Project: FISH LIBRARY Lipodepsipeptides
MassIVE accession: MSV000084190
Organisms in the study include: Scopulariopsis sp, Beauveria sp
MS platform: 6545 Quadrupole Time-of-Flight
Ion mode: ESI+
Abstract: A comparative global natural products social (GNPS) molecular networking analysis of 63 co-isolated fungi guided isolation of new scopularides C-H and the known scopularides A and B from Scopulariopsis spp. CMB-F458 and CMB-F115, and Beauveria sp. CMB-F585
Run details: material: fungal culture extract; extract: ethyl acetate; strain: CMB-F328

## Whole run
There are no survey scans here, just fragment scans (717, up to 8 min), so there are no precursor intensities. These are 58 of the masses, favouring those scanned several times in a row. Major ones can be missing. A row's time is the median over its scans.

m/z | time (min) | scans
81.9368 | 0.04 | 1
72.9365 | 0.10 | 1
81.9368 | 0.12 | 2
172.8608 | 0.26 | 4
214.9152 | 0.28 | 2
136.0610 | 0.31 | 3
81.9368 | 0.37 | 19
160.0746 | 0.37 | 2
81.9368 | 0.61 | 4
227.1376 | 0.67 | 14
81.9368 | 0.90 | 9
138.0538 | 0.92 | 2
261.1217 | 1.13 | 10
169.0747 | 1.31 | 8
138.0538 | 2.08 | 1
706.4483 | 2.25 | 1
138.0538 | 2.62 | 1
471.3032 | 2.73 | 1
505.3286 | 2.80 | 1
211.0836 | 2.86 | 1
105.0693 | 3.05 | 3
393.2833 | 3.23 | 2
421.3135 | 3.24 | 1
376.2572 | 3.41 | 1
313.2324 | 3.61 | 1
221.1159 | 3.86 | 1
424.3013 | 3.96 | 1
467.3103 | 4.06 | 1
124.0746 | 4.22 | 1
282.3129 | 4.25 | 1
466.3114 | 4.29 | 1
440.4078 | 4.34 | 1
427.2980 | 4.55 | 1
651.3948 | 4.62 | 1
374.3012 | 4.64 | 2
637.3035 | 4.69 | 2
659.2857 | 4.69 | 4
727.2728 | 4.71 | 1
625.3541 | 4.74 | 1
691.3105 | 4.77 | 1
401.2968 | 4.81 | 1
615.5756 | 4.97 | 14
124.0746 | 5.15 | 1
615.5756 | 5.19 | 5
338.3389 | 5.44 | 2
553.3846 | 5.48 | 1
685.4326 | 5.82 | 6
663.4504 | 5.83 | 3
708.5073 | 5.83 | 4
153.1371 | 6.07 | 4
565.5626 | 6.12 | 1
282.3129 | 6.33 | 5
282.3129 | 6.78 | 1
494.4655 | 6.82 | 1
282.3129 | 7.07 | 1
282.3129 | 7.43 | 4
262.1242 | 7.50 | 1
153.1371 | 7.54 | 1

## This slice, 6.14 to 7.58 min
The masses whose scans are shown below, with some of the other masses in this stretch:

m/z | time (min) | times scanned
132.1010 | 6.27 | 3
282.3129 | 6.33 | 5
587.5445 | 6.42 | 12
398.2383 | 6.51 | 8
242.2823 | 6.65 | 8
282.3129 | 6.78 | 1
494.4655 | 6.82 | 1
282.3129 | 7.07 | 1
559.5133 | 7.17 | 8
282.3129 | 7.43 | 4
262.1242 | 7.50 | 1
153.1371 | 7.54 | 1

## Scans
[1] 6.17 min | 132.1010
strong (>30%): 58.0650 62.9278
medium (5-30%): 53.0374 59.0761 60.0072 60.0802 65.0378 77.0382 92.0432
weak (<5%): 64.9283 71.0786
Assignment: The ion is C6H14NO2+. A better scan would help confirm this.
Ranked candidates: 0.23 Beta-alanine betaine, C[N+](C)(C)CCC(=O)[O-] as [M]+; 0.06 Alanine betaine, CC(C(=O)[O-])[N+](C)(C)C as [M+H]+; 0.05 (3-hydroxy-2-oxopropyl)-trimethylazanium, C[N+](C)(C)CC(=O)CO as [M]+; 0.04 (2-methoxy-2-oxoethyl)-trimethylazanium, COC(=O)C[N+](C)(C)C as [M]+; 0.62 not listed
Peak formulas, by exact mass: 65.0378 = C5H5+; 60.0802 = C3H10N+; 60.0072 = CH2NO2+; 58.0650 = C3H8N+; 53.0374 = C4H5+

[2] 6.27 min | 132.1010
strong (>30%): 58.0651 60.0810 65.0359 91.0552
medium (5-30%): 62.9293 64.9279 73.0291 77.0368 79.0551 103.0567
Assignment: C6H14NO2+; most likely C6H13NO2 as [M+H]+. No structure assigned. Some main peaks are unassigned, so the spectrum may be mixed.

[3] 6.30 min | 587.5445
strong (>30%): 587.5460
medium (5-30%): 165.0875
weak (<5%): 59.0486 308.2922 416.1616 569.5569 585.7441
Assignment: Tentative composition C36H72N2NaO2+. This ion alone may not settle the call.
Peak formulas, by exact mass: 587.5460 = precursor; 165.0875 = C8H14NaO2+; 59.0486 = C3H7O+

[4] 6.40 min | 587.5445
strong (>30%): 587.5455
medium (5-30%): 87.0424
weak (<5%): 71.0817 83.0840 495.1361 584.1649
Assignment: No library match. No formula scored well. Small ions: 87.0424 C4H7O2+, 83.0840 C6H11+.

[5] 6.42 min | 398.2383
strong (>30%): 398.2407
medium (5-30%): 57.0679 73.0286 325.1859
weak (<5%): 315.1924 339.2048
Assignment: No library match. No formula scored well. Small ions: 73.0286 C3H5O2+, 57.0679 C4H9+.

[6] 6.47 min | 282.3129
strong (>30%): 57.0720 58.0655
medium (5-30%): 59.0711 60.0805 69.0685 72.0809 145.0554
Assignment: Tentative composition C19H40N+.
Peak formulas, by exact mass: 72.0809 = C4H10N+; 69.0685 = C5H9+; 60.0805 = C3H10N+; 58.0655 = C3H8N+

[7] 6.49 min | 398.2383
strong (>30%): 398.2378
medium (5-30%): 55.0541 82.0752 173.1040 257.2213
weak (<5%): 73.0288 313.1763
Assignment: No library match. No formula scored well. Precursor loses C2H8NO4P to 257.2213. Small ions: 73.0288 C3H5O2+, 55.0541 C4H7+.

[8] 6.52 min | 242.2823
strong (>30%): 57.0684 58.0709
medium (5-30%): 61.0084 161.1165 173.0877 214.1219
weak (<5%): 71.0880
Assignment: The ion is C16H36N+. Class: Organonitrogen compounds. A better scan would help confirm this.
Peak formulas, by exact mass: 57.0684 = C4H9+

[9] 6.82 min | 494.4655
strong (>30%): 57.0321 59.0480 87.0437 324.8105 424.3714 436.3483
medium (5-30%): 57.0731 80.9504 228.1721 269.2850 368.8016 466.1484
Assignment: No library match. No formula scored well. Small ions: 87.0437 C4H7O2+, 59.0480 C3H7O+, 57.0321 C3H5O+.

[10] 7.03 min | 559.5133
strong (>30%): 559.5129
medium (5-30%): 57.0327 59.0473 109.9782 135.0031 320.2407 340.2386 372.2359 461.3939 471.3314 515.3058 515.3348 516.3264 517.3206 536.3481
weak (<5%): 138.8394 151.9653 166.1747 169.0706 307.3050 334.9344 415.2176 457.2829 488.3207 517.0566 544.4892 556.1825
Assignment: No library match. No formula scored well. Small ions: 59.0473 C3H7O+, 57.0327 C3H5O+.

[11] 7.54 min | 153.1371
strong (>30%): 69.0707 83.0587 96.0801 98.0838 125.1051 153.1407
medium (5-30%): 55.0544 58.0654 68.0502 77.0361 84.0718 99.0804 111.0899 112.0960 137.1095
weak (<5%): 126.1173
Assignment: C9H16N2, [M+H]+: 1,8-Diazabicyclo[5.4.0]undec-7-ene or an isomer (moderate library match). C1CCC2=NCCCN2CC1.
Peak formulas, by exact mass: 125.1051 = C7H13N2+; 111.0899 = C6H11N2+; 96.0801 = C6H10N+; 69.0707 = C5H9+

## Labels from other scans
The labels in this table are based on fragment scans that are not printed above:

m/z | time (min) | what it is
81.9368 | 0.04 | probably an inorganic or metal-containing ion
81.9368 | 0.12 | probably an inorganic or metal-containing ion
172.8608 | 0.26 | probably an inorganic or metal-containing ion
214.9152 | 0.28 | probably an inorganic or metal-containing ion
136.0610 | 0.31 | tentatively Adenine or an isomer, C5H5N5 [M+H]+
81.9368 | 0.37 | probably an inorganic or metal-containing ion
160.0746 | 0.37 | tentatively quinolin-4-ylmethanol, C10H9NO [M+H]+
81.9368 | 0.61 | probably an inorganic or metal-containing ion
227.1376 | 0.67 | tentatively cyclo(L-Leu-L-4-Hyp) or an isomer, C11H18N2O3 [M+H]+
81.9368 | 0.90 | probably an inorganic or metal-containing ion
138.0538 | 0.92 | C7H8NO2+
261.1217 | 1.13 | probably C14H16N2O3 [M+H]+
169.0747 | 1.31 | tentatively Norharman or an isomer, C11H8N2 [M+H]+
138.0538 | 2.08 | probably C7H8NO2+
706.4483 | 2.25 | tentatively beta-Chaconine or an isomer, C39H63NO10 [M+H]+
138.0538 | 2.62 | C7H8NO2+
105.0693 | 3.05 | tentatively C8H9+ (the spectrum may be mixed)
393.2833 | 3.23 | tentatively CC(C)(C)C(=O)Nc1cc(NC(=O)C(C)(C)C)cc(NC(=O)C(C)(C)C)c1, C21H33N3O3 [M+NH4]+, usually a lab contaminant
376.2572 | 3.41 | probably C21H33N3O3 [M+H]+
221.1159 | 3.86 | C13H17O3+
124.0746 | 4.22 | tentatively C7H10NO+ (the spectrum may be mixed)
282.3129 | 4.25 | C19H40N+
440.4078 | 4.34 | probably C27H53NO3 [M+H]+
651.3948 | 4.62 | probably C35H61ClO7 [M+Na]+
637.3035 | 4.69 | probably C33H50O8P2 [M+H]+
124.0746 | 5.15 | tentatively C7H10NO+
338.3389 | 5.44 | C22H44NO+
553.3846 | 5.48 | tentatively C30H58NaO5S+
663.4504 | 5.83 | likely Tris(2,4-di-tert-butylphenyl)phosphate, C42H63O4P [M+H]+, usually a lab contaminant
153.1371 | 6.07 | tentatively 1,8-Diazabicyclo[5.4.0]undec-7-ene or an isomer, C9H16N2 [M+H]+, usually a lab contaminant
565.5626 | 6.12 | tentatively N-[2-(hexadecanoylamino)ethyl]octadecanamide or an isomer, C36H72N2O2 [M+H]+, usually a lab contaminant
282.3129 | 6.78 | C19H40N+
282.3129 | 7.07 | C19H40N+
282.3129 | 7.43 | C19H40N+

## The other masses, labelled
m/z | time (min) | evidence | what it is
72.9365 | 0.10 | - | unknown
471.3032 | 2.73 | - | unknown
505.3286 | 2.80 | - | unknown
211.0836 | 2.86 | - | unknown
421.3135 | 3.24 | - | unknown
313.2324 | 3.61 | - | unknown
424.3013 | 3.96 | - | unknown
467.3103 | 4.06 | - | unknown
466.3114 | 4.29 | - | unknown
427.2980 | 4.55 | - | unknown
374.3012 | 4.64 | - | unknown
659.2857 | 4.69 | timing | probably [M+Na]+ of the molecule that gives 637.3035 (C33H50O8P2)
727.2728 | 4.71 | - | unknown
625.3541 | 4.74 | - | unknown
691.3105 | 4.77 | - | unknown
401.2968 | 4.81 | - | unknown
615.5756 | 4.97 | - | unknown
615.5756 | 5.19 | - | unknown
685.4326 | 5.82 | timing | probably [M+Na]+ of the molecule that gives 663.4504 (likely Tris(2,4-di-tert-butylphenyl)phosphate), usually a lab contaminant
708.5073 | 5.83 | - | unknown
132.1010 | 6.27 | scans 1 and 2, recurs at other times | probably C6H13NO2 [M+H]+ (the spectrum may be mixed) (perhaps background, or a peak's tail)
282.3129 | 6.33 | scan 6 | tentatively C19H40N+
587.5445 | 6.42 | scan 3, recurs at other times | tentatively C36H72N2NaO2+ (perhaps background, or a peak's tail)
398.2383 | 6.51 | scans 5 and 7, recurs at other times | unknown (perhaps background, or a peak's tail)
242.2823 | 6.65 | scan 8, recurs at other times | probably C16H36N+ (perhaps background, or a peak's tail)
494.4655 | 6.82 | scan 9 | unknown
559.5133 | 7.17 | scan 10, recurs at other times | unknown (perhaps background, or a peak's tail)
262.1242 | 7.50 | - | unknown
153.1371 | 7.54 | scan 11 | tentatively 1,8-Diazabicyclo[5.4.0]undec-7-ene or an isomer, C9H16N2 [M+H]+, usually a lab contaminant

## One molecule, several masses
- At 4.69 min, 2 masses probably come from one molecule, C33H50O8P2: 637.3035 [M+H]+ and 659.2857 [M+Na]+.
- At 5.83 min, 2 masses probably come from one molecule, likely Tris(2,4-di-tert-butylphenyl)phosphate (C42H63O4P), usually a lab contaminant: 663.4504 [M+H]+ and 685.4326 [M+Na]+.